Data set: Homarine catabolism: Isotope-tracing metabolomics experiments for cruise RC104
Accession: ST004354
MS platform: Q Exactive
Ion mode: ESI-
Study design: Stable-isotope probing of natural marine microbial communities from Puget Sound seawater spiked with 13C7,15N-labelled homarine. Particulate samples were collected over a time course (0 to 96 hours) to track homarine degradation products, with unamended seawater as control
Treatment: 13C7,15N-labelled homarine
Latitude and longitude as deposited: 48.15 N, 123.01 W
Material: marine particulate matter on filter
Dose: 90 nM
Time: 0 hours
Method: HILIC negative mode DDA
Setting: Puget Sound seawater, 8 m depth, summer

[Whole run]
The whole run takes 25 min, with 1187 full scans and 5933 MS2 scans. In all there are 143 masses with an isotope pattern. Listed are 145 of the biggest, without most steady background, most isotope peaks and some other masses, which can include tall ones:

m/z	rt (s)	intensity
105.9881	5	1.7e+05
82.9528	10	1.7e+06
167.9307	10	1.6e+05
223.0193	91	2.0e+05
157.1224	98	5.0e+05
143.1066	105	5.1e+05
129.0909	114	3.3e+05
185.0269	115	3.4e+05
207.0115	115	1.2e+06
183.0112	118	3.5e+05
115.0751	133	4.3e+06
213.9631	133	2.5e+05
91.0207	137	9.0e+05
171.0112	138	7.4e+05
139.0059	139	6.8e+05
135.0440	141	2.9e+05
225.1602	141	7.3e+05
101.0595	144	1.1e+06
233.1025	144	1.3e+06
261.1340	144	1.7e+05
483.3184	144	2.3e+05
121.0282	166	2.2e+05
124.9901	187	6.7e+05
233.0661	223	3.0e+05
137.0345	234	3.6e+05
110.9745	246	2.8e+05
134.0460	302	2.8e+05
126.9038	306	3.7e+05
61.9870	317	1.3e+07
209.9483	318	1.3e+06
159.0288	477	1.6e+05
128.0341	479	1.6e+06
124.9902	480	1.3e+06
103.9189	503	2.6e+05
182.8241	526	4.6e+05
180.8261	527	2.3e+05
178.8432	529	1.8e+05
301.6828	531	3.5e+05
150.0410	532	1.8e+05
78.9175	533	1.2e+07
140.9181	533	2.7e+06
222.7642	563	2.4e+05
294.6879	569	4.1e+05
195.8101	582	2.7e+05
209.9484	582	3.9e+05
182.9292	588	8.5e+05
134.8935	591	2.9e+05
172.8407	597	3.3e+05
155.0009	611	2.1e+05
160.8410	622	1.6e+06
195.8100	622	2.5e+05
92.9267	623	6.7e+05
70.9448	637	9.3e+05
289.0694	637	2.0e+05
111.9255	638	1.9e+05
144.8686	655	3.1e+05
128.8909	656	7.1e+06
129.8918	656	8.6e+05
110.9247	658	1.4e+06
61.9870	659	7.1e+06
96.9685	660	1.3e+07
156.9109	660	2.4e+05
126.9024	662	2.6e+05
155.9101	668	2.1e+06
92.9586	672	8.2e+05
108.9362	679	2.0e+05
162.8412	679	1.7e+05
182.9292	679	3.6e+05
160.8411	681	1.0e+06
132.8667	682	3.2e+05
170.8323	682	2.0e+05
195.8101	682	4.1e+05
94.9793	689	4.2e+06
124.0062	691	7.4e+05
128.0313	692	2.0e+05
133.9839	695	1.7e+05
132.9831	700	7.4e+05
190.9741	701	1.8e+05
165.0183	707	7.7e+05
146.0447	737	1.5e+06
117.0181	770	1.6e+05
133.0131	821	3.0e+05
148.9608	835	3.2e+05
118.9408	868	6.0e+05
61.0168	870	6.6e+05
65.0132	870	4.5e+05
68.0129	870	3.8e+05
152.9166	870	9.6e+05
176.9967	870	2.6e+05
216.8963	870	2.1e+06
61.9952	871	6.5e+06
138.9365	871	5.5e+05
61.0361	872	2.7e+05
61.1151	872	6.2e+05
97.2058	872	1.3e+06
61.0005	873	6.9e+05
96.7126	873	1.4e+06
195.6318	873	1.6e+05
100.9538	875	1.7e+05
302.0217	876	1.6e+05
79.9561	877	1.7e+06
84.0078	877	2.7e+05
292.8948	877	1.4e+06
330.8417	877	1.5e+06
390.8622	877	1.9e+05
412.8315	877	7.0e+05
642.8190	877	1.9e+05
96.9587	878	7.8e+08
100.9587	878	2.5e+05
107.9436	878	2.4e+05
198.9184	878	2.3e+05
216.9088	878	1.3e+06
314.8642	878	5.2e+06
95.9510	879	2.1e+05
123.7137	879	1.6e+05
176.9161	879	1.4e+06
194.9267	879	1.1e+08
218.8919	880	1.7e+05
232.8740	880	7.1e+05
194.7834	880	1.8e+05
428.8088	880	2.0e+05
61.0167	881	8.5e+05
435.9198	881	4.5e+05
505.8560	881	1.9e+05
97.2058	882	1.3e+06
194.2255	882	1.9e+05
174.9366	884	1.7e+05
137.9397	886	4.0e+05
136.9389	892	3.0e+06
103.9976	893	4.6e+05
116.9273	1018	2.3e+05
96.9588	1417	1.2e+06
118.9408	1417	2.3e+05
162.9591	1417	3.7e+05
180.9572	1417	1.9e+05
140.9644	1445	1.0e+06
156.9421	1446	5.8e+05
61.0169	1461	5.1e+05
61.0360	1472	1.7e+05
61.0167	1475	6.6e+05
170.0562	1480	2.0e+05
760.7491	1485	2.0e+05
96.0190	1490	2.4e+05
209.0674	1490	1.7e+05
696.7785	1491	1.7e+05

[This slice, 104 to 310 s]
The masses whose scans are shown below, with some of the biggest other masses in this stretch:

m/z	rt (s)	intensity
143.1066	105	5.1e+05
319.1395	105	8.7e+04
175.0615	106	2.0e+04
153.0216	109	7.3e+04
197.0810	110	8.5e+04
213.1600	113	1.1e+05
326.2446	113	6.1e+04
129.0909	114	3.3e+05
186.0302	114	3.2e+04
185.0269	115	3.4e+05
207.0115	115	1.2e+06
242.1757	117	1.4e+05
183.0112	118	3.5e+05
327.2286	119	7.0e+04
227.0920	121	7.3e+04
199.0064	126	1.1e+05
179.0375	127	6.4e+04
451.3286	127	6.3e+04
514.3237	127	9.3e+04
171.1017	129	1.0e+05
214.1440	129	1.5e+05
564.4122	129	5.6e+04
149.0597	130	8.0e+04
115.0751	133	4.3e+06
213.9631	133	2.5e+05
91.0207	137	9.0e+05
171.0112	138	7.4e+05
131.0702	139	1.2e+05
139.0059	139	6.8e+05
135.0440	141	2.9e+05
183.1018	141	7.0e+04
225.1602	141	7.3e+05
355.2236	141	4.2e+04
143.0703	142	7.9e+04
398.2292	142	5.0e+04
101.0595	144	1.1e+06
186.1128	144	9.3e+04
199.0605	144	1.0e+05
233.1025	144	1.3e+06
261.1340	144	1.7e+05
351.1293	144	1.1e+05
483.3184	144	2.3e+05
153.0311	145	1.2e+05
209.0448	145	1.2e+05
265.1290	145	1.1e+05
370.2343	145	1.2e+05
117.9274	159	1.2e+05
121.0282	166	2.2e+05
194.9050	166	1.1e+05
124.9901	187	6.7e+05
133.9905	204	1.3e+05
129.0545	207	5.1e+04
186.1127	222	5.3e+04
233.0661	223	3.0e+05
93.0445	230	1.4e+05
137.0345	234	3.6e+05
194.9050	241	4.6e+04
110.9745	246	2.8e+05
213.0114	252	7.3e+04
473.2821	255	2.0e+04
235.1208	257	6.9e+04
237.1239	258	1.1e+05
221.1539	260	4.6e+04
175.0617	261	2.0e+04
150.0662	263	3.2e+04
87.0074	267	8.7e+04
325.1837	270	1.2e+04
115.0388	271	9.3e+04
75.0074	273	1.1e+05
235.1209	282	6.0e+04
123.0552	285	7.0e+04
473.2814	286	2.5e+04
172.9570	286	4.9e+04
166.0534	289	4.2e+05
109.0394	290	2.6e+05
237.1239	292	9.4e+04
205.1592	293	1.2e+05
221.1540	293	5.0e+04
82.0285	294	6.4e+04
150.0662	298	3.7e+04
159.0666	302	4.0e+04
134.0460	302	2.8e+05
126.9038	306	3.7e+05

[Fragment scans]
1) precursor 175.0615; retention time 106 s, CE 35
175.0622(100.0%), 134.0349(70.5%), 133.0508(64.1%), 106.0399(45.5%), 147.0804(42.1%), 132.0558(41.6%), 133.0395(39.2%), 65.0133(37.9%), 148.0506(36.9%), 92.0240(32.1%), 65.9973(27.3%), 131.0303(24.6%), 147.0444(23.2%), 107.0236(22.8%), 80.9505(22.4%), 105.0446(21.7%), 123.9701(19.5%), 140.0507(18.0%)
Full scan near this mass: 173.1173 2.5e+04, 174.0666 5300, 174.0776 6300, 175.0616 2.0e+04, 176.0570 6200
Mass differences fit HCN to 148.0506, C2H2O to 133.0508, HNCO to 132.0558. Fragments with one fitting formula: 133.0508 C5H9O4-.

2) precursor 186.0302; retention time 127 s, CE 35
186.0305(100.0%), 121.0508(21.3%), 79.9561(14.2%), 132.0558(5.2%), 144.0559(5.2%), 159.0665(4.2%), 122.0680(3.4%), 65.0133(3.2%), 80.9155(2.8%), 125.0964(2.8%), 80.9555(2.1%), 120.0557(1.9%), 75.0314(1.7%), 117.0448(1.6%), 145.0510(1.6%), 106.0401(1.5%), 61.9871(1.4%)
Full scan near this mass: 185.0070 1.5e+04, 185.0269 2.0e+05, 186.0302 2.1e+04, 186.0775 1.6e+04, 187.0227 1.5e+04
Fragments with one fitting formula: 121.0508 C4H9O4-.

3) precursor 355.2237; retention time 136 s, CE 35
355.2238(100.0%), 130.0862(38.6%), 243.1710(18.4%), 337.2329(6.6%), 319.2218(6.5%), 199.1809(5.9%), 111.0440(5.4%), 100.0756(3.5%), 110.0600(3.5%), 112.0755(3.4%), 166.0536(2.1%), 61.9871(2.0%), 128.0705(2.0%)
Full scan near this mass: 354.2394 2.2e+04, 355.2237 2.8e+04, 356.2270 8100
Ion formula probably C18H31N2O5-.

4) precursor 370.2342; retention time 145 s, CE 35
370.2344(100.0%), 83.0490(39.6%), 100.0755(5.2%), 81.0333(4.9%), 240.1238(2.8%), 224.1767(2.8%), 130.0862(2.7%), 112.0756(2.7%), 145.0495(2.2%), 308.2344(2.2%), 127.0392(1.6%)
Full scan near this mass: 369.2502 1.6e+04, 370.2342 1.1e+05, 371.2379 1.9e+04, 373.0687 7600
Formula candidates: C18H32N3O5-, score 0.94. The first would be C18H33N3O5 as [M-H]-. Under C18H32N3O5-: assigned ions: 308.2344 C17H30N3O2-, 240.1238 C12H18NO4-, 224.1767 C12H22N3O-.

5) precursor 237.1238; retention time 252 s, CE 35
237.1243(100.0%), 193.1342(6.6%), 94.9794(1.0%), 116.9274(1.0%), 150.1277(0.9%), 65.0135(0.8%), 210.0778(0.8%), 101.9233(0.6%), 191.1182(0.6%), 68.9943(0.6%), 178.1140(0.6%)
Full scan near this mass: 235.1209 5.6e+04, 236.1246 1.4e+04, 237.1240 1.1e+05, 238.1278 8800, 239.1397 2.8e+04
Ion formula C12H17N2O3-; adduct and structure open. A better scan would help confirm this. (p = 0.97).
Annotated peaks:
- 237.1243 = C12H17N2O3- (precursor)
- 193.1342 = C11H17N2O-

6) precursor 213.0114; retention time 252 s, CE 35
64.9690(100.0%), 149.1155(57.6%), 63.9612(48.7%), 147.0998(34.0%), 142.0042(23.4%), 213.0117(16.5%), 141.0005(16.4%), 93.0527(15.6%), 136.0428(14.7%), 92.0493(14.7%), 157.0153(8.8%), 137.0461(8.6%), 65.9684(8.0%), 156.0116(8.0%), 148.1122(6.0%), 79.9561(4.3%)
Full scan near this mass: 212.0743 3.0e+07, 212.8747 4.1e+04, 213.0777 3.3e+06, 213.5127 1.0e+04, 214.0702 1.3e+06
Likely multiply charged ion. Another ion of the same compound would help confirm this. (p = 0.90) The spectrum may be mixed.

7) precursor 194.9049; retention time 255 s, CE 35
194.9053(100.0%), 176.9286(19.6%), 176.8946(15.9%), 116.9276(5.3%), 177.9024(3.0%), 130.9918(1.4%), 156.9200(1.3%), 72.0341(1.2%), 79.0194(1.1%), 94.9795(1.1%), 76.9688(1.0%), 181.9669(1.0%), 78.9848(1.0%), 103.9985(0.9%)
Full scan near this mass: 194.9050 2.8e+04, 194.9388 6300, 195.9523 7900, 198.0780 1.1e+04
Likely inorganic or metal-containing ion. (p = 0.80)

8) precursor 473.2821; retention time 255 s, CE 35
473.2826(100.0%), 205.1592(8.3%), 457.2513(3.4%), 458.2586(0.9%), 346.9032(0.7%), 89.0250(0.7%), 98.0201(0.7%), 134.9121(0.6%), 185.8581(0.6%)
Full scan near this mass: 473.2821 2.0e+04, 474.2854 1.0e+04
Ion formula probably C28H42O4P-. A better scan would help confirm this.

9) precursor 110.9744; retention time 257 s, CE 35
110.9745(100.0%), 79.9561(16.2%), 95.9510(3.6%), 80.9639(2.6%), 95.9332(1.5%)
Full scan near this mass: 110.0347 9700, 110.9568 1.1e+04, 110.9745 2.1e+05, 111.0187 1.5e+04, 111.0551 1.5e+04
Likely inorganic or metal-containing ion. (p = 0.80)

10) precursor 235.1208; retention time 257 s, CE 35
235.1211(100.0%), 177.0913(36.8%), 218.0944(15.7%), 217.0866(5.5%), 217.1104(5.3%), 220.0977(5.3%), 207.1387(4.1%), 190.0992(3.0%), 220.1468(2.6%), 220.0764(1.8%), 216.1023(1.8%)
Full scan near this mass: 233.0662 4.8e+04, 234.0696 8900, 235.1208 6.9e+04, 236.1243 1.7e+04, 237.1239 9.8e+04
Mass differences fit NH3 to 218.0944, H2O to 217.1104.

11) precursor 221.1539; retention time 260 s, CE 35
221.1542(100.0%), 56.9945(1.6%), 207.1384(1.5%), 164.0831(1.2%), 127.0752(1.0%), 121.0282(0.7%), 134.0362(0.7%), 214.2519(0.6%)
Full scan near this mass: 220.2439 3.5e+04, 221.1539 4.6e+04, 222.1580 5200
Ion formula probably C14H21O2-. A better scan would help confirm this.

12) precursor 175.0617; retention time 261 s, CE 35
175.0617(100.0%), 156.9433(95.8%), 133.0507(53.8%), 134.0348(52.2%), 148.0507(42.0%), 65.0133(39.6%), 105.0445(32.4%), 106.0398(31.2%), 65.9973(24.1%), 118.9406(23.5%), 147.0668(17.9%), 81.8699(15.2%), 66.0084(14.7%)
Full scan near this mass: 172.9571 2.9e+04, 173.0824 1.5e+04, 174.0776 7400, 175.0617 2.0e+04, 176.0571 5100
Ion formula probably C7H11O5-. Another ion of the same compound would help confirm this. Some main peaks are unassigned, so the spectrum may be mixed.

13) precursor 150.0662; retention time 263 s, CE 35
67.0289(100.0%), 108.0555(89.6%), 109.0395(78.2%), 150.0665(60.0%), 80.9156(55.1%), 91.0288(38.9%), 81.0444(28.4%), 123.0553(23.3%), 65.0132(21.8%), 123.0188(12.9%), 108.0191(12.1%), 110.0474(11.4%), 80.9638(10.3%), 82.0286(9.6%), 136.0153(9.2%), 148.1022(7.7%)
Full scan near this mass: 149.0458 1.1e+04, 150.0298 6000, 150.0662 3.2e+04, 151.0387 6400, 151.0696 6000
Mass differences fit HCN to 123.0553, C2H2O to 108.0555, C3H6 to 108.0191.

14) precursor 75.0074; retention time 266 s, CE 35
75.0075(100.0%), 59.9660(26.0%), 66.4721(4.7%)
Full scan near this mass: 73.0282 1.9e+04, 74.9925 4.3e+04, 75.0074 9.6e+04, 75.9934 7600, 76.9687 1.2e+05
Likely inorganic or metal-containing ion. A better scan would help confirm this. (p = 0.78)

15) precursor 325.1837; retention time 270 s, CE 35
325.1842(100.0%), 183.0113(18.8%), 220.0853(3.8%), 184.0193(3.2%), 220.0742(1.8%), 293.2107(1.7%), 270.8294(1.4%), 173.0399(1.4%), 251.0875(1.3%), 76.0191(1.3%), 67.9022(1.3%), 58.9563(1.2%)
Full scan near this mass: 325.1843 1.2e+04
[M-H]- of C18H30O3S; a weak lead is Dodecylbenzenesulfonic acid, CCCCCCCCCCCCc1ccc(S(=O)(=O)O)cc1 or something close to it.

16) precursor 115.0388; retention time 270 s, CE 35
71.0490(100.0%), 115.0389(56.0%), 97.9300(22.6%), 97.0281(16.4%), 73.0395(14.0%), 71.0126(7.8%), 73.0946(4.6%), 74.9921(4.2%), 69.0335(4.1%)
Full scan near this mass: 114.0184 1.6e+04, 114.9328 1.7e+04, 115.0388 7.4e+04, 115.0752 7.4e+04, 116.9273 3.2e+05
Mass differences fit CO2 to 71.0490. The spectrum may be mixed.

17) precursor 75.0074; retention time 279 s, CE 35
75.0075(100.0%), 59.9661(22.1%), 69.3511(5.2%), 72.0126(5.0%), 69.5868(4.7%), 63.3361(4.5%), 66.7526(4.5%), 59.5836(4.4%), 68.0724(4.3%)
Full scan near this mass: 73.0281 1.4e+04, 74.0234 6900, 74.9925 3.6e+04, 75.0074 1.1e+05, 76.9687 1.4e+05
Likely inorganic or metal-containing ion. A better scan would help confirm this. (p = 0.78)

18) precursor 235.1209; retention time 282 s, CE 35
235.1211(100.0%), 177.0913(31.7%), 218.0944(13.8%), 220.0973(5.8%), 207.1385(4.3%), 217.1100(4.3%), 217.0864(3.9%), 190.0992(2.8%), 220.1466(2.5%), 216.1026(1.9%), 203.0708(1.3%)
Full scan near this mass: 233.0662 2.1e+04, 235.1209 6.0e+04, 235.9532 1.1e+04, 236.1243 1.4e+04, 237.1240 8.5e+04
Mass differences fit NH3 to 218.0944, H2O to 217.1100.

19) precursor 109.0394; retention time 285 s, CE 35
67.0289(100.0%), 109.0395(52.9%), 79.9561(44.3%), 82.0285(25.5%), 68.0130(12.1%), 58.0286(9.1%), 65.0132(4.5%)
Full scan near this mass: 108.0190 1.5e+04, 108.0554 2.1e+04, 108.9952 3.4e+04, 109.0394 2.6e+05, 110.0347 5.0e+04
Mass differences fit HCN to 82.0285, C2H2O to 67.0289.

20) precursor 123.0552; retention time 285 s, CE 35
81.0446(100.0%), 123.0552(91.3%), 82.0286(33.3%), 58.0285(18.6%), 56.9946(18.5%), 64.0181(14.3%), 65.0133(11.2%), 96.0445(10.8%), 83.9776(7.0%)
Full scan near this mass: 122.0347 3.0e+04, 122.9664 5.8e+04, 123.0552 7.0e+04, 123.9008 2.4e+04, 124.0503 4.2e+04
Mass differences fit HCN to 96.0445, C2H2O to 81.0446.

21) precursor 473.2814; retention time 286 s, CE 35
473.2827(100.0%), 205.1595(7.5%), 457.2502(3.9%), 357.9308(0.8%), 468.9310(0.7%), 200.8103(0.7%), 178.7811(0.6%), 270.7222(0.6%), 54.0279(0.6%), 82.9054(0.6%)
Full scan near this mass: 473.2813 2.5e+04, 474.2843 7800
Ion formula probably C28H42O4P-. A better scan would help confirm this. (p = 0.72).
Annotated peaks:
- 473.2827 = C28H42O4P- (precursor)
- 205.1595 = C14H21O-
Possible structures for C28H43O4P [M-H]- (probability):
- CC(C)(C)CC(C)(C)c1ccc(OP(=O)(O)Oc2ccc(C(C)(C)CC(C)(C)C)cc2)cc1 26%
- bis(2,3-dibutylphenyl) hydrogen phosphate, CCCCc1cccc(OP(=O)(O)Oc2cccc(CCCC)c2CCCC)c1CCCC 3%
- something else 71%

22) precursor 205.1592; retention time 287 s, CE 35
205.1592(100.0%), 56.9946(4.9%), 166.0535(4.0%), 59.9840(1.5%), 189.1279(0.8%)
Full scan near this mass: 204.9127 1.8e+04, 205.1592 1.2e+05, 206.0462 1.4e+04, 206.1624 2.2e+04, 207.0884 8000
Ion formula probably C14H21O-. A better scan would help confirm this.

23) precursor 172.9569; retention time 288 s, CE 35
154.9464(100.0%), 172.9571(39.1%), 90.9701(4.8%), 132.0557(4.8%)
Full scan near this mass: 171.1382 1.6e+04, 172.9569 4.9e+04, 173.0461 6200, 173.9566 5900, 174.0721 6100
Formula candidates: C7H3Cl2O-, score 0.26. Mass differences fit H2O to 154.9464.

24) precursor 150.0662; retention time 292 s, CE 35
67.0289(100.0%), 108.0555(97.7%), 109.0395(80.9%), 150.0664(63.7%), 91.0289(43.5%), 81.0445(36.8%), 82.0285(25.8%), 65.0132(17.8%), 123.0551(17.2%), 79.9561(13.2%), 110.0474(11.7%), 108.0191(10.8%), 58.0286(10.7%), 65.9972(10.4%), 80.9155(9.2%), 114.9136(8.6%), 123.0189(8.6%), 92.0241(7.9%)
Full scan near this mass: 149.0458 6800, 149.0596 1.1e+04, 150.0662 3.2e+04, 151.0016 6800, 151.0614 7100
Mass differences fit HCN to 123.0551, C2H2O to 108.0555, C3H6 to 108.0191.

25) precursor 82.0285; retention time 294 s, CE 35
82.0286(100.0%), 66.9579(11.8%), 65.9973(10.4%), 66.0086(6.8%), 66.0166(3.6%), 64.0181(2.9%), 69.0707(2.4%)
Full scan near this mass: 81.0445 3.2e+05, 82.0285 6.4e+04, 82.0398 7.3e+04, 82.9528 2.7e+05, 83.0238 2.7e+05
No confident match or formula. The spectrum may be mixed.

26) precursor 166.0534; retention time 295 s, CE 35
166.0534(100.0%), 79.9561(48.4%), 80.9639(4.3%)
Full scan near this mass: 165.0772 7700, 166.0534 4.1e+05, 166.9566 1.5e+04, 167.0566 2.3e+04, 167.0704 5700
Likely inorganic or metal-containing ion. A better scan would help confirm this. (p = 0.78)

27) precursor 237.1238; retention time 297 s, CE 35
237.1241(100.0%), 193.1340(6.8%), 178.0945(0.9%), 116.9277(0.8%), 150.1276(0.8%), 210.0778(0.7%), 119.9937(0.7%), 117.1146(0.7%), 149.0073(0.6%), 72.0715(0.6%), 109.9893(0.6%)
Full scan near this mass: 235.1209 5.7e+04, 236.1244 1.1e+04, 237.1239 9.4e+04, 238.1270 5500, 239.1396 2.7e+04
Ion formula C12H17N2O3-; adduct and structure open. A better scan would help confirm this.

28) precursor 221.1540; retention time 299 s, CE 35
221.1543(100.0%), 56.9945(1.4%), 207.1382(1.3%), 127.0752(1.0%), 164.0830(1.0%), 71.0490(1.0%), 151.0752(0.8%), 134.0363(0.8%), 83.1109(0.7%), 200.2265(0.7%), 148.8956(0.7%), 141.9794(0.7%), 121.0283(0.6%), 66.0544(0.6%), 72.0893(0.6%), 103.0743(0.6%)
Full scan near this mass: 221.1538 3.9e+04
Ion formula C14H21O2-; adduct and structure open. May be an in-source fragment.

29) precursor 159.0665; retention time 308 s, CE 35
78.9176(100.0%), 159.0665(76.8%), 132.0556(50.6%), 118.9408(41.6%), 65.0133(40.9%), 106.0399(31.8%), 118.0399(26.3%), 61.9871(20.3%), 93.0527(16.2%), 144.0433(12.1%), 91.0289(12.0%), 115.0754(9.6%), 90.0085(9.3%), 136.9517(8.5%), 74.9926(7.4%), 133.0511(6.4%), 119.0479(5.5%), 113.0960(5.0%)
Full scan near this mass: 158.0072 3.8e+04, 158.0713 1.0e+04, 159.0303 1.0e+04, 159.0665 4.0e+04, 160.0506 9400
Mass differences fit HCN to 132.0556. Fragments with one fitting formula: 133.0511 C5H9O4-.

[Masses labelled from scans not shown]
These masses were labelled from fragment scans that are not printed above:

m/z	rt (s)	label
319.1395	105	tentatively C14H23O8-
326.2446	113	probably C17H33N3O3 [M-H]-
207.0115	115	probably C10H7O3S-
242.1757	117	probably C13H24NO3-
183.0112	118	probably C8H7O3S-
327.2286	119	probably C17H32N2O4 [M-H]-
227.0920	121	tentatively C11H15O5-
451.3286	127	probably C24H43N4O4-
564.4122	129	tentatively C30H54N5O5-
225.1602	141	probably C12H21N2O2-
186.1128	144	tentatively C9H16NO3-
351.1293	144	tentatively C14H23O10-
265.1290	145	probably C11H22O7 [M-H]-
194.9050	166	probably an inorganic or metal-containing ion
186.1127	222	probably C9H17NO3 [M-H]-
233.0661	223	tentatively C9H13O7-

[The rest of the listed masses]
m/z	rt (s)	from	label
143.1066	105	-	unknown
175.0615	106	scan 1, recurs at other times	unknown (perhaps background, or a peak's tail)
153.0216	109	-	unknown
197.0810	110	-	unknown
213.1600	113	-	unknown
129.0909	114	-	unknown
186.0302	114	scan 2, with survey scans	probably an isotope peak of 185.0269
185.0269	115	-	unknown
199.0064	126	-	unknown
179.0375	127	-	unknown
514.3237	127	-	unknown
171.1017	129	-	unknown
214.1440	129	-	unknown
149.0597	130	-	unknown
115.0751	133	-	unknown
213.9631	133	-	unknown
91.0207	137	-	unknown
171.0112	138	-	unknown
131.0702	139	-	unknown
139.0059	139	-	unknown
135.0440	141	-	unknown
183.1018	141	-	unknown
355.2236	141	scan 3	tentatively C18H31N2O5-
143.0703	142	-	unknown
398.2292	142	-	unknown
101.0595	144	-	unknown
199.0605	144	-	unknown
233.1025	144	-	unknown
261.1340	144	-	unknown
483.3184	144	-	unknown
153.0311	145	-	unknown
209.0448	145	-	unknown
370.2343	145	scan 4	unknown
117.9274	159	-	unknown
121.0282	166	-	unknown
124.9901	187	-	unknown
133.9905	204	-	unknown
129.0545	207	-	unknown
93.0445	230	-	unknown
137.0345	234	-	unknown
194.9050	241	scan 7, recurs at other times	probably an inorganic or metal-containing ion (perhaps background, or a peak's tail)
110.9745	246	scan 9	probably an inorganic or metal-containing ion
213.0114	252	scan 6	probably a multiply charged ion
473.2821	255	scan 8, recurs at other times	tentatively C28H42O4P- (perhaps background, or a peak's tail)
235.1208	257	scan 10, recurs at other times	unknown (perhaps background, or a peak's tail)
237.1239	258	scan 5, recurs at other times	probably C12H17N2O3- (perhaps background, or a peak's tail)
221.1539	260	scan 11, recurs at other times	tentatively C14H21O2- (perhaps background, or a peak's tail)
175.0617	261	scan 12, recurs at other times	tentatively C7H11O5- (the spectrum may be mixed) (perhaps background, or a peak's tail)
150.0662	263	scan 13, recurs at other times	unknown (perhaps background, or a peak's tail)
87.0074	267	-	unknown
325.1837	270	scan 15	tentatively Dodecylbenzenesulfonic acid or an isomer, C18H30O3S [M-H]-, usually a lab contaminant
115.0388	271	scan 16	unknown
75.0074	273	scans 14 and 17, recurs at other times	probably an inorganic or metal-containing ion (perhaps background, or a peak's tail)
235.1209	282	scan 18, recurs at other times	unknown (perhaps background, or a peak's tail)
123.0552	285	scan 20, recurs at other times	unknown (perhaps background, or a peak's tail)
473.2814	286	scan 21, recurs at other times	tentatively C28H42O4P- (perhaps background, or a peak's tail)
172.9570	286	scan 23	unknown
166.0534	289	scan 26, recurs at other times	probably an inorganic or metal-containing ion (perhaps background, or a peak's tail)
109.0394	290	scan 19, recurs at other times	unknown (perhaps background, or a peak's tail)
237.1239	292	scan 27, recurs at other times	probably C12H17N2O3- (perhaps background, or a peak's tail)
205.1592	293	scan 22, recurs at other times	tentatively C14H21O- (perhaps background, or a peak's tail)
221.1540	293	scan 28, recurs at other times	probably C14H21O2- (perhaps background, or a peak's tail)
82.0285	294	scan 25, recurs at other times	unknown (perhaps background, or a peak's tail)
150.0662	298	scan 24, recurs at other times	unknown (perhaps background, or a peak's tail)
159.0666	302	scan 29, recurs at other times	unknown (perhaps background, or a peak's tail)
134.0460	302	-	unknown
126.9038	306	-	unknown